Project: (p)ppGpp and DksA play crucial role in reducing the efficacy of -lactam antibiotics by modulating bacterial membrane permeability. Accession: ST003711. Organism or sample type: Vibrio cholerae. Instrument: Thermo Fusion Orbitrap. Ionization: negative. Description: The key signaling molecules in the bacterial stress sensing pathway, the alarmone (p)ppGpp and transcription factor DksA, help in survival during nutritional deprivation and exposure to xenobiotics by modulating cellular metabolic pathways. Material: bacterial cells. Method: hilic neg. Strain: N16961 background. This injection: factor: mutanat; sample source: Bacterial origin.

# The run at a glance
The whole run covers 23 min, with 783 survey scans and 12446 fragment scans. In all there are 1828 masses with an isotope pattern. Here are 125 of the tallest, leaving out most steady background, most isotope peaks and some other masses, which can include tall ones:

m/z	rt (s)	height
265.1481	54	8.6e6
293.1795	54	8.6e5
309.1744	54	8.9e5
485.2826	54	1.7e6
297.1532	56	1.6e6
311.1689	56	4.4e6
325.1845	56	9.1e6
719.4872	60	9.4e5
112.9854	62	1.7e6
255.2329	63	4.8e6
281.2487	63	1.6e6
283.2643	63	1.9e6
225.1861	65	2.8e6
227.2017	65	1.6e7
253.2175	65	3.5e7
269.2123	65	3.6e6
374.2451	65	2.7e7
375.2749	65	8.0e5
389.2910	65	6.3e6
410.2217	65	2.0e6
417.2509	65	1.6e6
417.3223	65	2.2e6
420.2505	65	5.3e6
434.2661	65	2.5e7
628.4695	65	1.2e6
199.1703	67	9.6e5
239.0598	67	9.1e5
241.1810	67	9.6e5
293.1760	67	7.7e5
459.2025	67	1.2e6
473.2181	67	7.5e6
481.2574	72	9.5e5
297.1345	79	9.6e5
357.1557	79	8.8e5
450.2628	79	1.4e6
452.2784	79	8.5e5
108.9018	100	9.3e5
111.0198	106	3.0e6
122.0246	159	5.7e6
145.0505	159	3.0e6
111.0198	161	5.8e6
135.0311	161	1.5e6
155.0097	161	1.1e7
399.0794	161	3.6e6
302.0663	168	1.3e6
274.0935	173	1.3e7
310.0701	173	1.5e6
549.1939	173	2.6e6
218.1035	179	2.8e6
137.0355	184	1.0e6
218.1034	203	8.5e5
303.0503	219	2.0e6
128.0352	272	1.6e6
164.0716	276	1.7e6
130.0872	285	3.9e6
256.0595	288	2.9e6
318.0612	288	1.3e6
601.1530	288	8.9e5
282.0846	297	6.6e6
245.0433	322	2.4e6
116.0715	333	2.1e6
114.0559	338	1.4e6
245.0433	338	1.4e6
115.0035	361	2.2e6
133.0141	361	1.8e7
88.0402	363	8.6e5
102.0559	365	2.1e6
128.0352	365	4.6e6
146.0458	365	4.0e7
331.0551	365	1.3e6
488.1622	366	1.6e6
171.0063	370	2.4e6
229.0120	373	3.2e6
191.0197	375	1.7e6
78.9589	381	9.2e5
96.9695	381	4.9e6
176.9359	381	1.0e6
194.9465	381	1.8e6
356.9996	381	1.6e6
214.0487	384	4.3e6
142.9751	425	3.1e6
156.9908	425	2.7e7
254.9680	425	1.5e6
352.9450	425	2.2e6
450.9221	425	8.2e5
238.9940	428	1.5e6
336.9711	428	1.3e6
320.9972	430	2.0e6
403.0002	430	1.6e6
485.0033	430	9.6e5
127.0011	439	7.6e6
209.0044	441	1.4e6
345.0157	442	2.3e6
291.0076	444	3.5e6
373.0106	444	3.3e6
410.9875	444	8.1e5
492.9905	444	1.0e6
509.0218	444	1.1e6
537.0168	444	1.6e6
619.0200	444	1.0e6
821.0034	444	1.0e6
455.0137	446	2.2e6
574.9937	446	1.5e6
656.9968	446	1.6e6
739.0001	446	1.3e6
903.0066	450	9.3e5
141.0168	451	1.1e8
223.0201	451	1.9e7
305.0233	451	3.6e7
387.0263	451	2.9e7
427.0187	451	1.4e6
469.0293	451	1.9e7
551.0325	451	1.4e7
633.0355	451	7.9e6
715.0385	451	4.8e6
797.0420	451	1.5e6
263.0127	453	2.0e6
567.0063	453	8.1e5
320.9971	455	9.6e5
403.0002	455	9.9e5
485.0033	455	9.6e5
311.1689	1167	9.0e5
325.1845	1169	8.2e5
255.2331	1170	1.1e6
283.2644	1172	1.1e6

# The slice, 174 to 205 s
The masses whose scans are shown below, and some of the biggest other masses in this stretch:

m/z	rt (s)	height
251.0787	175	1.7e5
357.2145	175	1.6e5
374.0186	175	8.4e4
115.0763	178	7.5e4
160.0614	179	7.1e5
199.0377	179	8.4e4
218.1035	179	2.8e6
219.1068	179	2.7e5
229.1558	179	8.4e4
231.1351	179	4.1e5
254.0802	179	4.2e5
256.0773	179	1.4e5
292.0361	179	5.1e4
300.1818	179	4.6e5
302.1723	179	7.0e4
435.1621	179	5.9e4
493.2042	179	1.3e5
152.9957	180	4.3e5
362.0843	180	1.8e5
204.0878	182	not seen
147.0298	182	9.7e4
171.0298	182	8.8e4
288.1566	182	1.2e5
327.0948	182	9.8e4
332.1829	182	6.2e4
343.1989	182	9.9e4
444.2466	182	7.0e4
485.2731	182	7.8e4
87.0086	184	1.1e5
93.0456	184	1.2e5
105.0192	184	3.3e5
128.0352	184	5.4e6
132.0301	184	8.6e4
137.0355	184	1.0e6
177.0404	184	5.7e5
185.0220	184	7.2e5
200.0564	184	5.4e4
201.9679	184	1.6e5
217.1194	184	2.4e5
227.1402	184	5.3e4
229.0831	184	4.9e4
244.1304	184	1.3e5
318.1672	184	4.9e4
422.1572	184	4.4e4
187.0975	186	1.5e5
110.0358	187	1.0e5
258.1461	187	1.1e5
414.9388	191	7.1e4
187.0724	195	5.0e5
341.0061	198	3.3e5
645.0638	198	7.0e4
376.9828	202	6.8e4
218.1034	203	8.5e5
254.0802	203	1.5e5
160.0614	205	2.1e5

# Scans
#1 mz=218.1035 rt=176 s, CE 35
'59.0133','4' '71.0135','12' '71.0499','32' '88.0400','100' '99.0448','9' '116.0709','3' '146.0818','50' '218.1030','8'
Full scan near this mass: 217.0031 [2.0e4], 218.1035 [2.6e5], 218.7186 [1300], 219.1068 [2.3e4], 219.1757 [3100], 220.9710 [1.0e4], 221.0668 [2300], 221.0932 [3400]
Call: Level 2: pantothenic acid | C9H17NO5 | [M-H]- | OC(=O)CCNC(=O)C(O)C(C)(C)CO.
Peak formulas, by exact mass: m/z 59.0133 C2H3O2- acetate or sugar cross-ring ion | m/z 71.0135 C3H3O2- | m/z 71.0499 C4H7O- (*C(C)(C)CO) | m/z 88.0400 C3H6NO2- | m/z 99.0448 C5H7O2- | m/z 116.0709 C5H10NO2- | m/z 146.0818 C6H12NO3- (*NC(=O)C(O)C(C)(C)CO) | m/z 218.1030 C9H16NO5- precursor

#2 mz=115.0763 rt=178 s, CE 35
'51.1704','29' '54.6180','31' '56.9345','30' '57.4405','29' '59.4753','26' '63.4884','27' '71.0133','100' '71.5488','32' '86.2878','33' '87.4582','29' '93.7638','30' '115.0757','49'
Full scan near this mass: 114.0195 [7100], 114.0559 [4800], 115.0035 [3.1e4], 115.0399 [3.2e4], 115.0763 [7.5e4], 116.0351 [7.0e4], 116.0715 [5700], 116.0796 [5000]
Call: Composition C6H11O2-; not identified further. A better scan would help confirm this. Much of the strong signal is not assigned to this ion.

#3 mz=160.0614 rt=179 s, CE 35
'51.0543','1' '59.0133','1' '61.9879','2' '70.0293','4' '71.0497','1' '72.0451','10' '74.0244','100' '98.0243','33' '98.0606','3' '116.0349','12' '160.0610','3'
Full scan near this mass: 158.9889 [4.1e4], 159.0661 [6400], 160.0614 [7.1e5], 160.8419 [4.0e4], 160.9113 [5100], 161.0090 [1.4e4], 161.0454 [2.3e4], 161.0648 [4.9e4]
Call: Level 2: C6H11NO4 | [M-H]- | CC(=O)NC(C(=O)O)C(C)O.
Peak formulas, by exact mass: m/z 70.0293 C3H4NO- | m/z 71.0497 C4H7O- | m/z 72.0451 C3H6NO- | m/z 74.0244 C2H4NO2- glycinate | m/z 98.0243 C4H4NO2- | m/z 116.0349 C4H6NO3- | m/z 160.0610 C6H10NO4- precursor

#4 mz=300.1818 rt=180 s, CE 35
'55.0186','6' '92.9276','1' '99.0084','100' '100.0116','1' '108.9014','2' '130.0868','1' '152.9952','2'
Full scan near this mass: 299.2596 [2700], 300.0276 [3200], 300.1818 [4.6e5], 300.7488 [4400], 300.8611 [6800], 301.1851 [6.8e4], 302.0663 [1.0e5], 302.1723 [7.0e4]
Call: Ion C15H26NO5-, likely [M-H]- of C15H27NO5; structure open. Confidence 0.98. Likely class: Fatty Acyls.
Peak formulas, by exact mass: m/z 55.0186 C3H3O- | m/z 99.0084 C4H3O3-

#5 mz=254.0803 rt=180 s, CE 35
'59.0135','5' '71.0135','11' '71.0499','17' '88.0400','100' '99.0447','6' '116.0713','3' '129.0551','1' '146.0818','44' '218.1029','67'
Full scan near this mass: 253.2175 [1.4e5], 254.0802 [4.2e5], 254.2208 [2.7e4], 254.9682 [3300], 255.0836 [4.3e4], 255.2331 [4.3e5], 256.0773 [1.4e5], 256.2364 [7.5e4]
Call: Elutes with scan 1, and the two masses fit one molecule, C9H17NO5, as [M-H]- there and [M+Cl]- here. [M+Cl]- of C9H17NO5: pantothenic acid, CC(C)(CO)C(O)C(=O)NCCC(=O)O. Confidence 0.97.
Peak formulas, by exact mass: m/z 59.0135 C2H3O2- acetate or sugar cross-ring ion | m/z 71.0135 C3H3O2- | m/z 71.0499 C4H7O- (*C(C)(C)CO) | m/z 88.0400 C3H6NO2- | m/z 99.0447 C5H7O2- | m/z 146.0818 C6H12NO3- (*NC(=O)C(O)C(C)(C)CO) | m/z 218.1029 C9H16NO5-
Structure candidates for C9H17NO5 [M+Cl]-, most likely first: pantothenic acid, CC(C)(CO)C(O)C(=O)NCCC(=O)O: 97% | not listed: 3%

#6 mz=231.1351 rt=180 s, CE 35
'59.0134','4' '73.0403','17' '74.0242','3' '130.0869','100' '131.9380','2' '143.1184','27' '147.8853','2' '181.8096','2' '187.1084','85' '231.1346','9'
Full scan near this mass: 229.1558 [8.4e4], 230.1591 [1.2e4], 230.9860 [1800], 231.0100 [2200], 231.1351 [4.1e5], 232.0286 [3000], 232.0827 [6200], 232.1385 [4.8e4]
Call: Ion C10H19N2O4-, likely [M-H]- of C10H20N2O4; structure open. Confidence 1.00. Likely class: Carboxylic acids and derivatives.
Peak formulas, by exact mass: m/z 59.0134 C2H3O2- | m/z 73.0403 C2H5N2O- | m/z 130.0869 C6H12NO2- | m/z 143.1184 C7H15N2O- | m/z 187.1084 C8H15N2O3- | m/z 231.1346 C10H19N2O4- precursor

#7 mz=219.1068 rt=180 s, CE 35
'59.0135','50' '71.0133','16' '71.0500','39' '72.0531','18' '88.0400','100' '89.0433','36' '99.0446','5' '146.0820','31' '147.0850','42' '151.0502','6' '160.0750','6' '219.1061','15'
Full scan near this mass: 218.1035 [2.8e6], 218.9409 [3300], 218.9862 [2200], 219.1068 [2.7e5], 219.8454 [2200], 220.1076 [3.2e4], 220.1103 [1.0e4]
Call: Tentatively pantothenic acid, CC(C)(CO)C(O)C(=O)NCCC(=O)O (C9H17NO5, [M-H]-). What was isolated is the M+1 isotope of that ion. Confidence 0.52.

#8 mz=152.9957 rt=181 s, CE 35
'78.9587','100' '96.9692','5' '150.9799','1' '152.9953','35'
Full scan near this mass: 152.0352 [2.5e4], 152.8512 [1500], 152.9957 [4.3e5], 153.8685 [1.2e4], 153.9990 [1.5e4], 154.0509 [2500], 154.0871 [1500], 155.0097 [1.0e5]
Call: Reads as inorganic or metal-containing ion. Confidence 0.80.

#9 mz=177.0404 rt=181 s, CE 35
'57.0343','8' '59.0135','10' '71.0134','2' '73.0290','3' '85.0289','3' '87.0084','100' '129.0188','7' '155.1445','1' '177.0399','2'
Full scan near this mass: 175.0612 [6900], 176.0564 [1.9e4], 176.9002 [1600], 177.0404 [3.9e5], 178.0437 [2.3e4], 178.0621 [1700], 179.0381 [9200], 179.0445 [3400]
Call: Neutral formula C6H10O6 ([M-H]-); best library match 2-keto-3-deoxy-d-gluconic acid, SMILES O=C(O)C(=O)CC(O)C(O)CO. Class: Organic acids and derivatives / Keto acids and derivatives.
Peak formulas, by exact mass: m/z 57.0343 C3H5O- | m/z 59.0135 C2H3O2- acetate or sugar cross-ring ion | m/z 71.0134 C3H3O2- | m/z 73.0290 C3H5O2- | m/z 85.0289 C4H5O2- | m/z 87.0084 C3H3O3- | m/z 129.0188 C5H5O4- | m/z 177.0399 C6H9O6- precursor

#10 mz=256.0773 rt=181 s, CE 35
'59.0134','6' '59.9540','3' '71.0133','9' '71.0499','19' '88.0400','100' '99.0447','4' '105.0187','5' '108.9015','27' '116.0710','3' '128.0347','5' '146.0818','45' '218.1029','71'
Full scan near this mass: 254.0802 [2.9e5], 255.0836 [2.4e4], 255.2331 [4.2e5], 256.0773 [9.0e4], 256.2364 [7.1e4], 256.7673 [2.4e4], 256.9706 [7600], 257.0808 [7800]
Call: Likely pantothenic acid, CC(C)(CO)C(O)C(=O)NCCC(=O)O (C9H17NO5, [M+Cl]-). Confidence 0.90. Likely class: Organooxygen compounds. What was isolated is the M+2 isotope of that ion. The spectrum may be mixed.

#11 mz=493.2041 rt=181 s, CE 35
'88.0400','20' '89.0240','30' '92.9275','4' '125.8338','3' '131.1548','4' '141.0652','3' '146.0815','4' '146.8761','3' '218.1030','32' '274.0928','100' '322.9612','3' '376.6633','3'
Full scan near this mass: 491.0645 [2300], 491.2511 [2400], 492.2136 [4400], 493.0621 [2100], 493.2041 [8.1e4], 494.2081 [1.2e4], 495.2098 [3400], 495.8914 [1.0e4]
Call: Formula only (level 4): ion C20H33N2O12-; adduct uncertain.
Peak formulas, by exact mass: m/z 88.0400 C3H6NO2- | m/z 89.0240 C3H5O3- | m/z 218.1030 C9H16NO5- | m/z 274.0928 C11H16NO7-

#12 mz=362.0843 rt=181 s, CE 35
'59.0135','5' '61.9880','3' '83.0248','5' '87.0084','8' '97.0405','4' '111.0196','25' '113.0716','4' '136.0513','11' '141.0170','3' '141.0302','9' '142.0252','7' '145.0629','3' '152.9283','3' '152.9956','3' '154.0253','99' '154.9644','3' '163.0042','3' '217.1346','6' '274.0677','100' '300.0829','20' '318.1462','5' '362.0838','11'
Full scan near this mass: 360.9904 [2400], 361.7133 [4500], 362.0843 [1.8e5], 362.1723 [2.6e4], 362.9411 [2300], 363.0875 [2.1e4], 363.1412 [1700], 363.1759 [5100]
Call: Ion C12H16N3O10-, likely [M-H]- of C12H17N3O10; structure open. Confidence 0.91.
Peak formulas, by exact mass: m/z 59.0135 C2H3O2- | m/z 83.0248 C3H3N2O- | m/z 87.0084 C3H3O3- | m/z 111.0196 C4H3N2O2- | m/z 136.0513 C6H6N3O- | m/z 141.0302 C5H5N2O3- | m/z 142.0252 C4H4N3O3- | m/z 154.0253 C5H4N3O3- | m/z 274.0677 C9H12N3O7- | m/z 300.0829 C11H14N3O7- | m/z 362.0838 C12H16N3O10- precursor

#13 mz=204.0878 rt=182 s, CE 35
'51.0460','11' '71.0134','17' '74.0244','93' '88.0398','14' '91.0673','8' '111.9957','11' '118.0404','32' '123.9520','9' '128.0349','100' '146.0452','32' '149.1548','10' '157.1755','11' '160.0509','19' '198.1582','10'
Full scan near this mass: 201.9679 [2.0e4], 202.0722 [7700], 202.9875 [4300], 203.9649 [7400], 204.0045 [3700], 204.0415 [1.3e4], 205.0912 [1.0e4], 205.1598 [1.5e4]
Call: Ion C8H14NO5-, likely [M-H]- of C8H15NO5; structure open. Confidence 0.92.
Peak formulas, by exact mass: m/z 71.0134 C3H3O2- | m/z 74.0244 C2H4NO2- | m/z 88.0398 C3H6NO2- | m/z 128.0349 C5H6NO3- | m/z 146.0452 C5H8NO4-

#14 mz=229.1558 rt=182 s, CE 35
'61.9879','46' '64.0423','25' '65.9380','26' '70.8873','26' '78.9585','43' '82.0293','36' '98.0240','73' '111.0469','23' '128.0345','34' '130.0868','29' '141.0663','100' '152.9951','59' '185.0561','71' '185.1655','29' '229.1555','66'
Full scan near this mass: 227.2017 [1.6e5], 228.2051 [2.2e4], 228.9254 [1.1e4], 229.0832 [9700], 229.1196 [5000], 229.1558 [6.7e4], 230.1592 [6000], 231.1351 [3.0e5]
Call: Tentative composition C11H21N2O3-. Confidence 0.71.
Peak formulas, by exact mass: m/z 82.0293 C4H4NO- | m/z 98.0240 C4H4NO2- | m/z 128.0345 C5H6NO3- | m/z 130.0868 C6H12NO2- | m/z 141.0663 C6H9N2O2- | m/z 185.1655 C10H21N2O- | m/z 229.1555 C11H21N2O3- precursor

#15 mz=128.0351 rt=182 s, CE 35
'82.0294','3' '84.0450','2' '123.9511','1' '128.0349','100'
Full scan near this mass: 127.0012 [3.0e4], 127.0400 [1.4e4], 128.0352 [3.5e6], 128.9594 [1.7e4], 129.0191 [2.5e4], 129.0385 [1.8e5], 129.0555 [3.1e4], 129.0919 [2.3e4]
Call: Composition C5H6NO3-; not identified further. Confidence 1.00.
Peak formulas, by exact mass: m/z 82.0294 C4H4NO- | m/z 84.0450 C4H6NO- | m/z 128.0349 C5H6NO3- precursor

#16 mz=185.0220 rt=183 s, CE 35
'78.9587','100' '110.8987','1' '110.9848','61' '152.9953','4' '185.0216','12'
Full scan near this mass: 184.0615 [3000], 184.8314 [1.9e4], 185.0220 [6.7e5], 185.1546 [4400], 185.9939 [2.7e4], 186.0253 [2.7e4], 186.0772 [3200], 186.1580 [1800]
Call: Composition C4H10O6P-; not identified further. Confidence 1.00. Likely class: Organic phosphoric acids and derivatives.
Peak formulas, by exact mass: m/z 78.9587 O3P- | m/z 110.9848 CH4O4P- | m/z 152.9953 C3H6O5P- | m/z 185.0216 C4H10O6P- precursor

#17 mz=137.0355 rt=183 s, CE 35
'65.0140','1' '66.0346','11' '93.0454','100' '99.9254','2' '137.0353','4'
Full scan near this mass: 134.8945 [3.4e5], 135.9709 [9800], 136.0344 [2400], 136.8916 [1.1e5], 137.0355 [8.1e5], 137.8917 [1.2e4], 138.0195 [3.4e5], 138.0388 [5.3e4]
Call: Ion C6H5N2O2-, likely [M-H]- of C6H6N2O2; structure open. Confidence 0.98.
Peak formulas, by exact mass: m/z 66.0346 C4H4N- | m/z 93.0454 C5H5N2- | m/z 137.0353 C6H5N2O2- precursor
Structure candidates for C6H6N2O2 [M-H]-, most likely first: Urocanic acid, O=C(O)C=Cc1cnc[nH]1: 26% | 2-aminonicotinic acid, Nc1ncccc1C(=O)O: 8% | 6-aminonicotinic acid, Nc1ccc(C(=O)O)cn1: 3% | not listed: 63%

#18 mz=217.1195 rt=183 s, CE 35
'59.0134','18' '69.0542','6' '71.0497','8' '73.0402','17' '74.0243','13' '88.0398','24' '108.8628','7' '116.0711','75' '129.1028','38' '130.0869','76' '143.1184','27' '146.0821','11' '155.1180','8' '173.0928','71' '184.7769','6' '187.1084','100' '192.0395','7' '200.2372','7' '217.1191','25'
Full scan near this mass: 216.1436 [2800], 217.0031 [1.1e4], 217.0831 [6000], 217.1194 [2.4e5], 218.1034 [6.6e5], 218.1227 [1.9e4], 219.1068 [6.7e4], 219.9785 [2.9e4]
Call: Composition C9H17N2O4-; not identified further. Confidence 1.00. Likely class: Carboxylic acids and derivatives.
Peak formulas, by exact mass: m/z 59.0134 C2H3O2- | m/z 71.0497 C4H7O- | m/z 73.0402 C2H5N2O- | m/z 74.0243 C2H4NO2- | m/z 88.0398 C3H6NO2- | m/z 116.0711 C5H10NO2- | m/z 129.1028 C6H13N2O- | m/z 130.0869 C6H12NO2- | m/z 143.1184 C7H15N2O- | m/z 146.0821 C6H12NO3- | m/z 155.1180 C8H15N2O- | m/z 173.0928 C7H13N2O3- | m/z 187.1084 C8H15N2O3- | m/z 217.1191 C9H17N2O4- precursor

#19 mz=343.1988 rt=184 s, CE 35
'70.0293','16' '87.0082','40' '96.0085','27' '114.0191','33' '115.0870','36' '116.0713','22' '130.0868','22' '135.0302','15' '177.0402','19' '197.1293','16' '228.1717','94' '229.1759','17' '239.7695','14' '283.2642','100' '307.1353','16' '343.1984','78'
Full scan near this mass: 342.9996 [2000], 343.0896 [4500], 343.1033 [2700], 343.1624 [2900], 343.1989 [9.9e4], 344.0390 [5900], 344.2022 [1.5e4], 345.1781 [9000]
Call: Unknown.

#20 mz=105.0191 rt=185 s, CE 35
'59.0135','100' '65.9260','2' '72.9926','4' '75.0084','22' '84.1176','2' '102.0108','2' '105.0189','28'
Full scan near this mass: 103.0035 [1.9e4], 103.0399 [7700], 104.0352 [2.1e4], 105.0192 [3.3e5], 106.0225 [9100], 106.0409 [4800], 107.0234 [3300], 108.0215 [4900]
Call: Tentative composition C3H5O4-. Confidence 0.63.
Peak formulas, by exact mass: m/z 59.0135 C2H3O2- | m/z 75.0084 C2H3O3- | m/z 105.0189 C3H5O4- precursor

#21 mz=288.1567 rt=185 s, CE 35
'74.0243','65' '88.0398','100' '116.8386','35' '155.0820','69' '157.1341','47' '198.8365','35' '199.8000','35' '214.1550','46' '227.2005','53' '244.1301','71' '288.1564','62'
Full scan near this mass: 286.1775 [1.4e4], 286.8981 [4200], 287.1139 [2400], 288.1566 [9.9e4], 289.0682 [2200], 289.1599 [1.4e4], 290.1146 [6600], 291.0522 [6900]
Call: Tentative composition C12H22N3O5-. Confidence 0.80.
Peak formulas, by exact mass: m/z 74.0243 C2H4NO2- | m/z 88.0398 C3H6NO2- | m/z 155.0820 C7H11N2O2- | m/z 157.1341 C8H17N2O- | m/z 214.1550 C10H20N3O2- | m/z 244.1301 C10H18N3O4- | m/z 288.1564 C12H22N3O5- precursor
Structure candidates for C12H23N3O5 [M-H]-, most likely first: Thr-Val-Ala, CC(NC(=O)C(NC(=O)C(N)C(C)O)C(C)C)C(=O)O: 16% | Leu-Ser-Ala, CC(C)CC(N)C(=O)NC(CO)C(=O)NC(C)C(=O)O: 9% | Val-Thr-Ala, CC(NC(=O)C(NC(=O)C(N)C(C)C)C(C)O)C(=O)O: 7% | Ile-Ser-Ala, CCC(C)C(N)C(=O)NC(CO)C(=O)NC(C)C(=O)O: 5% | not listed: 63%

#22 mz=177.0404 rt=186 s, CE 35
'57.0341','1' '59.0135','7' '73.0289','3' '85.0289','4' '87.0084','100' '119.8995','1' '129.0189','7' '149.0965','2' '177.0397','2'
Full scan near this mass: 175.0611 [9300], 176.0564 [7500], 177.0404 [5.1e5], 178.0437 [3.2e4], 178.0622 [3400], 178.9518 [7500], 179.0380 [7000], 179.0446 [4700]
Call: Level 2: 2-keto-3-deoxy-d-gluconic acid | C6H10O6 | [M-H]- | O=C(O)C(=O)CC(O)C(O)CO.
Peak formulas, by exact mass: m/z 57.0341 C3H5O- | m/z 59.0135 C2H3O2- acetate or sugar cross-ring ion | m/z 73.0289 C3H5O2- | m/z 85.0289 C4H5O2- | m/z 87.0084 C3H3O3- | m/z 129.0189 C5H5O4- | m/z 177.0397 C6H9O6- precursor

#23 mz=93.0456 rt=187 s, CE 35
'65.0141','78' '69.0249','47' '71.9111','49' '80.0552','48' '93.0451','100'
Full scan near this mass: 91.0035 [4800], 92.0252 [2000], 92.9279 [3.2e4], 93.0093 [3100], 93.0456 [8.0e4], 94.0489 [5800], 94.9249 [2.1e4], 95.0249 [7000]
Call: Elutes with scan 17, whose fragments include this mass, so it may be a piece formed before the scan. Going by this scan only: Tentative composition C5H5N2-. Possibly formed in the source.

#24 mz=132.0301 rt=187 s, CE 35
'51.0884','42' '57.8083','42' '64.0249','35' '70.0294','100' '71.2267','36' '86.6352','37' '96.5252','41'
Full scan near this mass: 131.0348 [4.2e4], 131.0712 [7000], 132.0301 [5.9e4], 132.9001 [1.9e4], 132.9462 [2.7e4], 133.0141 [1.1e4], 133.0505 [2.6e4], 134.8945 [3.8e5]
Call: Tentative composition C4H6NO4-. A better scan would help confirm this. Much of the strong signal is not assigned to this ion.

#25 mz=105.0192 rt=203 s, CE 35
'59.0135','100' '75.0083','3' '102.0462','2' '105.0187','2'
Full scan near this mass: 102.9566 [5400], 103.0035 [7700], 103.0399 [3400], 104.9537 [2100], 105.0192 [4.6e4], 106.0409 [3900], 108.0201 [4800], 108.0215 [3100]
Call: Composition C3H5O4-; not identified further. Confidence 0.95.
Peak formulas, by exact mass: m/z 59.0135 C2H3O2- | m/z 105.0187 C3H5O4- precursor

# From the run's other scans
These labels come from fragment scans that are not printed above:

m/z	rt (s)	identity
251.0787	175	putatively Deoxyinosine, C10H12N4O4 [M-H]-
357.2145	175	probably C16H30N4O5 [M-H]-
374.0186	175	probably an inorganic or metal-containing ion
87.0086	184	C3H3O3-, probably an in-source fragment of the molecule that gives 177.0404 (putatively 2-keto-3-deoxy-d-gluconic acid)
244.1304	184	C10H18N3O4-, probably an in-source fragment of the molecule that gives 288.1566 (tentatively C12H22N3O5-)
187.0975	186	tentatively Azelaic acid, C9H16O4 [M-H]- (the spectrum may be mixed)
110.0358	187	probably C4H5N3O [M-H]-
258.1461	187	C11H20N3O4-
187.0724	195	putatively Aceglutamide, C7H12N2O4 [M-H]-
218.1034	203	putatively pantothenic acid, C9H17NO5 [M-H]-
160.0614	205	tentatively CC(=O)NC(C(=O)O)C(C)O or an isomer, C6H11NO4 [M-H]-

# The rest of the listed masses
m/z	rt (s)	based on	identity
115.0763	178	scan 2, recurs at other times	probably C6H11O2- (the spectrum may be mixed) (perhaps background, or a peak's tail)
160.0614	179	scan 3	putatively CC(=O)NC(C(=O)O)C(C)O, C6H11NO4 [M-H]-
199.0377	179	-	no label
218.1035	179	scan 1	putatively pantothenic acid, C9H17NO5 [M-H]-
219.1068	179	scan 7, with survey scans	probably an isotope peak of 218.1035
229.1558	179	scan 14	tentatively C11H21N2O3-
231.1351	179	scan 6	probably C10H20N2O4 [M-H]-
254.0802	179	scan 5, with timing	probably [M+Cl]- of the molecule that gives 218.1035 (putatively pantothenic acid)
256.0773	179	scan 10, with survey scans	probably an isotope peak of 254.0802
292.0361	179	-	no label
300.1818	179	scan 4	probably C15H27NO5 [M-H]-
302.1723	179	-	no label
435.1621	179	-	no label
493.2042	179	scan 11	C20H33N2O12-
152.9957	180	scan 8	probably an inorganic or metal-containing ion
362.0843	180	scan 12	probably C12H17N3O10 [M-H]-
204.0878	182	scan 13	probably C8H15NO5 [M-H]- (not in the survey scan, so doubtful)
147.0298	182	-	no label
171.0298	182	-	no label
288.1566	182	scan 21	tentatively C12H22N3O5-
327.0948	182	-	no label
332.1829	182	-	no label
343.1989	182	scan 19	no label
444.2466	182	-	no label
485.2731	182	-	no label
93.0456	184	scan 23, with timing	C5H5N2-, probably an in-source fragment of the molecule that gives 137.0355 (C6H6N2O2)
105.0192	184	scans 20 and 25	tentatively C3H5O4-
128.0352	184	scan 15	C5H6NO3-
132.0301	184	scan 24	tentatively C4H6NO4- (the spectrum may be mixed)
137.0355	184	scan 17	probably C6H6N2O2 [M-H]-
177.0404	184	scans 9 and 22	putatively 2-keto-3-deoxy-d-gluconic acid, C6H10O6 [M-H]-
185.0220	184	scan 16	C4H10O6P-
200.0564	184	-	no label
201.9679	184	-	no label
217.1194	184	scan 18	C9H17N2O4-
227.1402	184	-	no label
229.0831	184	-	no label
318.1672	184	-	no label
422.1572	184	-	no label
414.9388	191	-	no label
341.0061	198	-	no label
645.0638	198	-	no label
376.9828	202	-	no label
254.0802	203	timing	probably [M+Cl]- of the molecule that gives 218.1034 (putatively pantothenic acid)

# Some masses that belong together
- At 179 s, 2 masses probably come from one molecule, putatively pantothenic acid (C9H17NO5): 218.1035 [M-H]- and 254.0802 [M+Cl]-.
- At 184 s, 2 masses probably come from one molecule, putatively 2-keto-3-deoxy-d-gluconic acid (C6H10O6): 177.0404 [M-H]- and 87.0086 fragment.
- At 184 s, 2 masses probably come from one molecule, C6H6N2O2: 137.0355 [M-H]- and 93.0456 fragment.
- At 203 s, 2 masses probably come from one molecule, putatively pantothenic acid (C9H17NO5): 218.1034 [M-H]- and 254.0802 [M+Cl]-.